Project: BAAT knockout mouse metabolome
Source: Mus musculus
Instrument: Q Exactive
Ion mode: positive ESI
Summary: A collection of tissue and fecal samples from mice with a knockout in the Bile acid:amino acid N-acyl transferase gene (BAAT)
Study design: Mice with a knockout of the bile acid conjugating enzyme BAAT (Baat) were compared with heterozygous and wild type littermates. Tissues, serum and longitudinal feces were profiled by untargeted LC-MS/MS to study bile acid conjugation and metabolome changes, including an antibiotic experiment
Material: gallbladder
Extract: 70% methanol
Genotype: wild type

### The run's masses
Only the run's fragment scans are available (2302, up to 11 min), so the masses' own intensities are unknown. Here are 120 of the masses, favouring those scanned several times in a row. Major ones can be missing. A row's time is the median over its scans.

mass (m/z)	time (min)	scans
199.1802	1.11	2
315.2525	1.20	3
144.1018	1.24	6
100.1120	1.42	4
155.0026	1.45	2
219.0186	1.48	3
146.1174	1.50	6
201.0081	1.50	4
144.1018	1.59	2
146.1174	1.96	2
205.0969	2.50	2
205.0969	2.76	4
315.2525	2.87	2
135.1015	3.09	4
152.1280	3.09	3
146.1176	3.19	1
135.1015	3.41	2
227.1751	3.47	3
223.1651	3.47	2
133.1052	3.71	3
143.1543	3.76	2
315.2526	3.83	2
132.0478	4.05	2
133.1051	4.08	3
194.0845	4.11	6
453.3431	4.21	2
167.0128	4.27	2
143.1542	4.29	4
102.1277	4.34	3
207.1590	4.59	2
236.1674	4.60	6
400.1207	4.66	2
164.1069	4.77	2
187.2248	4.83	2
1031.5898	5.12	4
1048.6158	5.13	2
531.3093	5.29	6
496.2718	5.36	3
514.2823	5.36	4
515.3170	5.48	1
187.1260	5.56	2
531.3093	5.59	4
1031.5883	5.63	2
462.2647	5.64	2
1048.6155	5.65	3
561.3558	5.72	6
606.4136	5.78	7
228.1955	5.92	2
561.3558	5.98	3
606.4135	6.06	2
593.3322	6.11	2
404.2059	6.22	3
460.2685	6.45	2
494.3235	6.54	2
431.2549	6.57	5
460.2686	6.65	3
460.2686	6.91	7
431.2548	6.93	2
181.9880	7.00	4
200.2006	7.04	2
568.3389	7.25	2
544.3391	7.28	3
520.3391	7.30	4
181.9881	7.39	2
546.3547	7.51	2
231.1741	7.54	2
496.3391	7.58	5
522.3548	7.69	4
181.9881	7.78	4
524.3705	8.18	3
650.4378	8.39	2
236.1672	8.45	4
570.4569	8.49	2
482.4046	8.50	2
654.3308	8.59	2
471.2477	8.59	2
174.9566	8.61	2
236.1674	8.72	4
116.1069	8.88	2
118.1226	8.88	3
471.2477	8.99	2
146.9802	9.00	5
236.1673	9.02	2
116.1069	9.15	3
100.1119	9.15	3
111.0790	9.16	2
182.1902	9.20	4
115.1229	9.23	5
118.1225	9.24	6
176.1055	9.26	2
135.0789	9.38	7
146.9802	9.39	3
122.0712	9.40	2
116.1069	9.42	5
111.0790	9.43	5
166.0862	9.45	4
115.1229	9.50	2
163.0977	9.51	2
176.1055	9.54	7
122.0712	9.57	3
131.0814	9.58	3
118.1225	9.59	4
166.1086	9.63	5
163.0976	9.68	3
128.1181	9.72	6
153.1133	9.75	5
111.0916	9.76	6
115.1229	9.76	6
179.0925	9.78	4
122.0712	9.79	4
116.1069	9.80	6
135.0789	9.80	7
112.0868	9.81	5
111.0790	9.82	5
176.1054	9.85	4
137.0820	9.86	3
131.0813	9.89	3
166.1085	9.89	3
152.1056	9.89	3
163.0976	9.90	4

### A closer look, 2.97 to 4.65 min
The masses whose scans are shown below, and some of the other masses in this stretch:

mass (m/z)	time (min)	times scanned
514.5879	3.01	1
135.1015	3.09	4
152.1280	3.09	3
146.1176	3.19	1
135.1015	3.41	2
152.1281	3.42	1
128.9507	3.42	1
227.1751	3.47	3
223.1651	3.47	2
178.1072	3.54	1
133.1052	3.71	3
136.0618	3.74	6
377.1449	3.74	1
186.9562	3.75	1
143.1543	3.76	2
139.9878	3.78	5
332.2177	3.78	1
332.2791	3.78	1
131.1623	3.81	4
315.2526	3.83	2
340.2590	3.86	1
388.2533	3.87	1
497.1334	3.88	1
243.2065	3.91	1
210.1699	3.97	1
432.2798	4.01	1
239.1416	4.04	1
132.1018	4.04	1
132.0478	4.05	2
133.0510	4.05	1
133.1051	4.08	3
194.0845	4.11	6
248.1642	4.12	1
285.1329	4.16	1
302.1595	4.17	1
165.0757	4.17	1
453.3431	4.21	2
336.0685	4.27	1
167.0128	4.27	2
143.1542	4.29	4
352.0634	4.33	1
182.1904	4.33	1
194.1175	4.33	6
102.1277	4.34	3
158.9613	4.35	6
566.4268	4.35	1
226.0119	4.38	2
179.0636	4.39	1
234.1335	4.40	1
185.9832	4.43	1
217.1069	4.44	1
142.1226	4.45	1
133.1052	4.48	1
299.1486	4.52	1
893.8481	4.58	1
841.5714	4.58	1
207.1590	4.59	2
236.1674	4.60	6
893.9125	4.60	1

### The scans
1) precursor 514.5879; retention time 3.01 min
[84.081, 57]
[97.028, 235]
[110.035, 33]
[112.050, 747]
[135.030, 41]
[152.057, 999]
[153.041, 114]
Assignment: Small ions: 112.050 C4H6N3O+, 97.028 C5H5O2+, 84.081 C5H10N+.

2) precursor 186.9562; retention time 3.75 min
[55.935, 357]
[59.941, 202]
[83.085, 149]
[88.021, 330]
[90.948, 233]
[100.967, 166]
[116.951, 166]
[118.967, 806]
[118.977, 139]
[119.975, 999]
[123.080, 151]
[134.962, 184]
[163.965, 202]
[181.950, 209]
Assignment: Likely inorganic or metal-containing ion.

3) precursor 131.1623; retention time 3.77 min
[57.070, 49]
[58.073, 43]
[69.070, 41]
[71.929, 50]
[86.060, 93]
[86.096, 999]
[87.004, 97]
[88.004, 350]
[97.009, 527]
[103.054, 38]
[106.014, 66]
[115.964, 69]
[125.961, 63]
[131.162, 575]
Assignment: No confident match or formula.

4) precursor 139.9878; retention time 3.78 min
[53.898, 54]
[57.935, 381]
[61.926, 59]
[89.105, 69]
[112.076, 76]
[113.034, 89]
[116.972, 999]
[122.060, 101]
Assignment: Likely inorganic or metal-containing ion. This scan alone may not settle the call.

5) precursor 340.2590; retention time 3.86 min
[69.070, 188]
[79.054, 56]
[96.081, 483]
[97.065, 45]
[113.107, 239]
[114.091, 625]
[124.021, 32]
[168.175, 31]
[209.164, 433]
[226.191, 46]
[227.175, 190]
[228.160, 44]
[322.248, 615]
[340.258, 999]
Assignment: [M+H]+ of C18H33N3O3, probably O=C1CCCCCNC(=O)CCCCCNC(=O)CCCCCN1. Class: Lactams.
Candidates for C18H33N3O3 [M+H]+, with the chance of each: O=C1CCCCCNC(=O)CCCCCNC(=O)CCCCCN1, p=0.75; other, p=0.25
Fragment ions: 69.070 = C5H9+; 79.054 = C6H7+; 96.081 = C6H10N+; 97.065 = C6H9O+; 113.107 = C6H13N2+; 114.091 = C6H12NO+; 168.175 = C11H22N+; 209.164 = C12H21N2O+; 226.191 = C12H24N3O+; 227.175 = C12H23N2O2+; 228.160 = C12H22NO3+; 322.248 = C18H32N3O2+ (H2O lost); 340.258 = precursor

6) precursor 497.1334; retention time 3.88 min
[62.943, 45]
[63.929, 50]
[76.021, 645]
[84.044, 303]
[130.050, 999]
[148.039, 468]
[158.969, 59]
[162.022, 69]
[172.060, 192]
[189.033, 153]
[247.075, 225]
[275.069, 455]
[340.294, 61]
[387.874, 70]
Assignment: Likely formula C20H24N4O9S ([M+H]+, ion C20H25N4O9S+). Class: Carboxylic acids and derivatives.
Fragment ions: 76.021 = C2H6NS+; 84.044 = C4H6NO+; 130.050 = C5H8NO3+; 148.039 = C8H6NO2+; 162.022 = C5H8NO3S+; 172.060 = C7H10NO4+

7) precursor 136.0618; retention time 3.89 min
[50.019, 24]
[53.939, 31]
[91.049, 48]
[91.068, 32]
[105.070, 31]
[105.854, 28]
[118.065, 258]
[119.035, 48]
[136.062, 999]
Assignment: The ion is C5H6N5+.

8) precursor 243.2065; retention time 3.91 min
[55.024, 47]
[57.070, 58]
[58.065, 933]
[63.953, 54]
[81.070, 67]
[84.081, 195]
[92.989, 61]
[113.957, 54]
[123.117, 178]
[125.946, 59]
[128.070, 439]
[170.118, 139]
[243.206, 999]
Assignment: Best ion formula, uncertain: C13H27N2O2+.
Candidates for C13H26N2O2 [M+H]+, with the chance of each: propan-2-yl N-(2,2,6,6-tetramethylpiperidin-4-yl)carbamate, CC(C)OC(=O)NC1CC(C)(C)NC(C)(C)C1, p=0.07; CCCOC(=O)NC1CC(C)(C)NC(C)(C)C1 (in silico), p=0.03; other, p=0.90
Fragment ions: 57.070 = C4H9+; 58.065 = C3H8N+; 81.070 = C6H9+; 84.081 = C5H10N+; 123.117 = C9H15+; 128.070 = C6H10NO2+; 170.118 = C9H16NO2+ (C4H11N lost); 243.206 = precursor

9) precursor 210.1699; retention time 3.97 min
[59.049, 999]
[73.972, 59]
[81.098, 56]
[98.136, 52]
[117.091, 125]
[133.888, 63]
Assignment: Best ion formula, uncertain: C9H24NO4+.
Fragment ions: 59.049 = C3H7O+; 117.091 = C6H13O2+

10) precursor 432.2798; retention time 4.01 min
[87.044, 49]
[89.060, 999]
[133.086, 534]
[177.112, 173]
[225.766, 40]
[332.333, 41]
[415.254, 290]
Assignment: [M+NH4]+ of C18H38O10, probably Nonaethylene glycol, OCCOCCOCCOCCOCCOCCOCCOCCOCCO.
Candidates for C18H38O10 [M+NH4]+, with the chance of each: Nonaethylene glycol, OCCOCCOCCOCCOCCOCCOCCOCCOCCO, p=0.88; other, p=0.12
Fragment ions: 87.044 = C4H7O2+; 89.060 = C4H9O2+; 133.086 = C6H13O3+; 177.112 = C8H17O4+; 415.254 = C18H39O10+ (NH3 lost)

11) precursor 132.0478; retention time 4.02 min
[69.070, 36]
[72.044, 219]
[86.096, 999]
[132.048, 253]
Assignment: Small ions: 72.044 C3H6NO+.

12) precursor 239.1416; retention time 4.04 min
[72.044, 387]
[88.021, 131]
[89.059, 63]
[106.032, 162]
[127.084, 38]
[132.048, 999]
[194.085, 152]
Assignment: Ranked ion formulas (unconfirmed): C9H23N2O3S+ 0.13. Losses from the precursor: C2H7N to 194.085. Small ions: 89.059 C4H9O2+.

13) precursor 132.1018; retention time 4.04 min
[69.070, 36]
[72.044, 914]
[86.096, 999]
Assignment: [M+H]+ of C6H13NO2; a weak lead is Leucine, CC(C)CC(N)C(=O)O or something close to it. Class: Carboxylic acids and derivatives.
Fragment ions: 72.044 = C3H6NO+ (C3H8O lost); 86.096 = C5H12N+ (CH2O2 lost)

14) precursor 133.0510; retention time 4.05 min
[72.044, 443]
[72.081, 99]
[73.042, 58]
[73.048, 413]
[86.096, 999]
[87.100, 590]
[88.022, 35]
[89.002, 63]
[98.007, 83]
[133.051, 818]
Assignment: Small ions: 72.081 C4H10N+, 72.044 C3H6NO+.

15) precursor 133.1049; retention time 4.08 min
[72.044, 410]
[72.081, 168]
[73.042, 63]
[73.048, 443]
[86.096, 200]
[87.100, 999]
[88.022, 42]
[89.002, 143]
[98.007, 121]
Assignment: The ion is C6H14NO2+. The selected precursor is its M+1 isotope peak.

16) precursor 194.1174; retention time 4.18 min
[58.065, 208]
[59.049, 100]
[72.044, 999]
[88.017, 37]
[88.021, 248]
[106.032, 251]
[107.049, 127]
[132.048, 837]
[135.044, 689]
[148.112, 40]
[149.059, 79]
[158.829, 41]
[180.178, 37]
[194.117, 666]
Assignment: The ion is C11H16NO2+. This scan alone may not settle the call.
Fragment ions: 58.065 = C3H8N+; 59.049 = C3H7O+; 72.044 = C3H6NO+; 107.049 = C7H7O+ (C4H9NO lost); 135.044 = C8H7O2+ (C3H9N lost); 149.059 = C9H9O2+ (C2H7N lost); 194.117 = precursor

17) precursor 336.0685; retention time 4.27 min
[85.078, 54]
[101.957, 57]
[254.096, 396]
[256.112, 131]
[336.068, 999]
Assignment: Best ion formula, uncertain: C19H14NO3S+. Class: Quinolines and derivatives.
Candidates for C19H13NO3S [M+H]+, with the chance of each: 3-benzo[b]quinolizin-5-ium-11-ylbenzenesulfonic acid, O=S(=O)([O-])c1cccc(-c2c3ccccc3c[n+]3ccccc23)c1, p=0.33; 2-phenanthridin-6-ylbenzenesulfonic acid, O=S(=O)(O)c1ccccc1-c1nc2ccccc2c2ccccc12, p=0.07; other, p=0.60
Fragment ions: 254.096 = C19H12N+ (H2O3S lost); 256.112 = C19H14N+ (SO3 lost); 336.068 = precursor

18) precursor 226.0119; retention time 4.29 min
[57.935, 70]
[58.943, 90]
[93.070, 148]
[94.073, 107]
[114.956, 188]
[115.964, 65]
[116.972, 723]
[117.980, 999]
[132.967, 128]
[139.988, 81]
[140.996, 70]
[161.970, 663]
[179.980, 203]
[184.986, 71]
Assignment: Likely inorganic or metal-containing ion.

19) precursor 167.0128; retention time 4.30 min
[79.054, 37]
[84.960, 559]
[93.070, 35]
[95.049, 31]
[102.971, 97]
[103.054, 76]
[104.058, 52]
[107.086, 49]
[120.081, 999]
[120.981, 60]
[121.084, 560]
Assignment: Likely calcium adduct ion: CaC5H7N2O2+. This scan alone may not settle the call.

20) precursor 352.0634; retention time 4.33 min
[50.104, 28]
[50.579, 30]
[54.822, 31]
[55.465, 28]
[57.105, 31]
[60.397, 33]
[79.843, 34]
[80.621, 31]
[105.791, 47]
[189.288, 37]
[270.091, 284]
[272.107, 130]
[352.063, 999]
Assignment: Best ion formula, uncertain: C19H14NO4S+.
Fragment ions: 270.091 = C19H12NO+ (H2O3S lost); 272.107 = C19H14NO+ (SO3 lost); 352.063 = precursor

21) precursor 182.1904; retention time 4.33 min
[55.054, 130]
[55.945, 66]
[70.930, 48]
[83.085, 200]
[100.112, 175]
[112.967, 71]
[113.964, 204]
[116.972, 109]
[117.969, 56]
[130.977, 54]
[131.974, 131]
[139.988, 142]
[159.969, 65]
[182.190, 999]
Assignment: The ion is C12H24N+.

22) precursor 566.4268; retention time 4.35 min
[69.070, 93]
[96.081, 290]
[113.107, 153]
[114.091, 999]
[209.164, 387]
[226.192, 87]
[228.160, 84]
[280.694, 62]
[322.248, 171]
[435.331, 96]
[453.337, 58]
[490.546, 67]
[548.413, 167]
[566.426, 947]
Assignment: [M+H]+ of C30H55N5O5; best candidate, uncertain: O=C1CCCCCNC(=O)CCCCCNC(=O)CCCCCNC(=O)CCCCCNC(=O)CCCCCN1.
Candidates for C30H55N5O5 [M+H]+, with the chance of each: O=C1CCCCCNC(=O)CCCCCNC(=O)CCCCCNC(=O)CCCCCNC(=O)CCCCCN1, p=0.55; other, p=0.45
Fragment ions: 69.070 = C5H9+; 96.081 = C6H10N+; 113.107 = C6H13N2+; 114.091 = C6H12NO+; 209.164 = C12H21N2O+; 322.248 = C18H32N3O2+; 566.426 = precursor

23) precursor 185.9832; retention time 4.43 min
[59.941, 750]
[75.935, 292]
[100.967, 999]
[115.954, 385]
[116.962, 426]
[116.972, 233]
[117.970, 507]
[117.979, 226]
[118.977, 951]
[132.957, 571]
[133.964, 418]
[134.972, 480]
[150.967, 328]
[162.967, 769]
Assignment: Likely inorganic or metal-containing ion.

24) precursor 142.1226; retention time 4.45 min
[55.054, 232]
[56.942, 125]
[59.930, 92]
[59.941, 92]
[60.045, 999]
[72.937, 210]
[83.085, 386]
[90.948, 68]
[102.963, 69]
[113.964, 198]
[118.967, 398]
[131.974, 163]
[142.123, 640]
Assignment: Likely formula C8H15NO ([M+H]+, ion C8H16NO+).
Candidates for C8H15NO [M+H]+, with the chance of each: N-Cyclohexylacetamide, CC(=O)NC1CCCCC1, p=0.49; other, p=0.51
Fragment ions: 55.054 = C4H7+ (C4H9NO lost); 60.045 = C2H6NO+ (C6H10 lost); 83.085 = C6H11+ (C2H5NO lost); 142.123 = precursor

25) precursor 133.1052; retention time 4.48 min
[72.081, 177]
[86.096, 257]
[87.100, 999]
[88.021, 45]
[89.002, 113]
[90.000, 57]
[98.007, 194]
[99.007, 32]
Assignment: The ion is C6H14NO2+. The selected precursor is its M+1 isotope peak.

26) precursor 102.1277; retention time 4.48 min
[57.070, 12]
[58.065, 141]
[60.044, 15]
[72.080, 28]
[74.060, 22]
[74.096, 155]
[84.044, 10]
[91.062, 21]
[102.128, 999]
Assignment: [M+H]+ of C6H15N; best candidate, uncertain: Triethylamine, CCN(CC)CC. Class: Organonitrogen compounds.
Candidates for C6H15N [M+H]+, with the chance of each: Triethylamine, CCN(CC)CC, p=0.54; other, p=0.46
Fragment ions: 57.070 = C4H9+ (C2H7N lost); 58.065 = C3H8N+ (C3H8 lost); 72.080 = C4H10N+ (C2H6 lost); 74.096 = C4H12N+ (C2H4 lost); 102.128 = precursor

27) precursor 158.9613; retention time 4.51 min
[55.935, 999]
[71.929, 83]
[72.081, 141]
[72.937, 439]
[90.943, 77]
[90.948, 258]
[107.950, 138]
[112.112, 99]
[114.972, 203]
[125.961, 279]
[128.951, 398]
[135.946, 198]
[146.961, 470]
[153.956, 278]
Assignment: Likely inorganic or metal-containing ion.

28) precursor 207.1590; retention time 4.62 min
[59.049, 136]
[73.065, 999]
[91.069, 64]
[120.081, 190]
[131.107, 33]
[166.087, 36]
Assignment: Ranked ion formulas (unconfirmed): C10H23O4+ 0.74. Top candidate: [M+H]+ of C10H22O4. Under C10H23O4+: peaks explained: 73.065 C4H9O+, 59.049 C3H7O+.

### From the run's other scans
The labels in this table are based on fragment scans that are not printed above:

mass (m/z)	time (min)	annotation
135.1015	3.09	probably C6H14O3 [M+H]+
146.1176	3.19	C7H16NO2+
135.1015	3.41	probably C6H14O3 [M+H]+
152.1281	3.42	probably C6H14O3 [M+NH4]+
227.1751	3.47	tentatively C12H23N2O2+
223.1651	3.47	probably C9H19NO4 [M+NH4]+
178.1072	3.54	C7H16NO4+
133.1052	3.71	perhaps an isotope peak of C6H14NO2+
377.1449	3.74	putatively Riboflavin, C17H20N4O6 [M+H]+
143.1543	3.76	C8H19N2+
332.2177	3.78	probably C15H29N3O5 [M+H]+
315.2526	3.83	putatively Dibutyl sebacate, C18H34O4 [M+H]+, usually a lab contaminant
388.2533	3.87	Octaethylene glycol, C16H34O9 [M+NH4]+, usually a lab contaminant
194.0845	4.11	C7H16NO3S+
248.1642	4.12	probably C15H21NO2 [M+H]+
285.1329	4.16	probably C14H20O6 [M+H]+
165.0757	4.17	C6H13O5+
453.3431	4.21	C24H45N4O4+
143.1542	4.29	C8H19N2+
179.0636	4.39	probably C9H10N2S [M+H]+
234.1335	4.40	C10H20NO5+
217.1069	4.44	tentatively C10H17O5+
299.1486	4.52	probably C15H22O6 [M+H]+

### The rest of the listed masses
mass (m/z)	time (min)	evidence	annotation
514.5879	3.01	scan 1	unknown
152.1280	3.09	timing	probably [M+NH4]+ of the molecule that gives 135.1015 (C6H14O3)
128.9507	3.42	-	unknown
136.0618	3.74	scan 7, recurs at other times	probably C5H6N5+ (perhaps background, or a peak's tail)
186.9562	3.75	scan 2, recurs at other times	probably an inorganic or metal-containing ion (perhaps background, or a peak's tail)
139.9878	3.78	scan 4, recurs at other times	probably an inorganic or metal-containing ion (perhaps background, or a peak's tail)
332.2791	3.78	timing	probably [M+NH4]+ of the molecule that gives 315.2526 (putatively Dibutyl sebacate), usually a lab contaminant
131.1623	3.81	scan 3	unknown
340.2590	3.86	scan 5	likely O=C1CCCCCNC(=O)CCCCCNC(=O)CCCCCN1, C18H33N3O3 [M+H]+, usually a lab contaminant
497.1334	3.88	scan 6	probably C20H24N4O9S [M+H]+
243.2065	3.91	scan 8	tentatively C13H27N2O2+
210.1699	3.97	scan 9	tentatively C9H24NO4+
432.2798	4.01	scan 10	likely Nonaethylene glycol, C18H38O10 [M+NH4]+, usually a lab contaminant
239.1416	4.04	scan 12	unknown
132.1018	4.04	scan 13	tentatively Leucine or an isomer, C6H13NO2 [M+H]+
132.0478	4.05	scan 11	unknown
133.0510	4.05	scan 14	unknown
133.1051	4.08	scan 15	perhaps an isotope peak of C6H14NO2+
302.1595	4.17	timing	probably [M+NH4]+ of the molecule that gives 285.1329 (C14H20O6)
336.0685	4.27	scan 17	tentatively C19H14NO3S+
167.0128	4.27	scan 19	probably a calcium adduct ion
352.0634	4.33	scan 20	tentatively C19H14NO4S+
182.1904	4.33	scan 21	probably C12H24N+
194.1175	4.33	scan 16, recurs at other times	probably C11H16NO2+ (perhaps background, or a peak's tail)
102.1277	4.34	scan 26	tentatively Triethylamine, C6H15N [M+H]+, usually a lab contaminant
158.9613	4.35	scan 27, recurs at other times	probably an inorganic or metal-containing ion (perhaps background, or a peak's tail)
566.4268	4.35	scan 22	tentatively O=C1CCCCCNC(=O)CCCCCNC(=O)CCCCCNC(=O)CCCCCNC(=O)CCCCCN1, C30H55N5O5 [M+H]+, usually a lab contaminant
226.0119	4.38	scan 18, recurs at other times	probably an inorganic or metal-containing ion (perhaps background, or a peak's tail)
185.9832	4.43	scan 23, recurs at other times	probably an inorganic or metal-containing ion (perhaps background, or a peak's tail)
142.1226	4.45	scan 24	probably C8H15NO [M+H]+
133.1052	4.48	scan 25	perhaps an isotope peak of C6H14NO2+
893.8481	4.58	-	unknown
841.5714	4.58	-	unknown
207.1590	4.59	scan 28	unknown
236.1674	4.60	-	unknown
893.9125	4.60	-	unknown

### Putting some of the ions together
- At 3.09 min, 2 masses probably come from one molecule, C6H14O3: 135.1015 [M+H]+ and 152.1280 [M+NH4]+.
- At 3.83 min, 2 masses probably come from one molecule, putatively Dibutyl sebacate (C18H34O4), usually a lab contaminant: 315.2526 [M+H]+ and 332.2791 [M+NH4]+.
- At 4.16 min, 2 masses probably come from one molecule, C14H20O6: 285.1329 [M+H]+ and 302.1595 [M+NH4]+.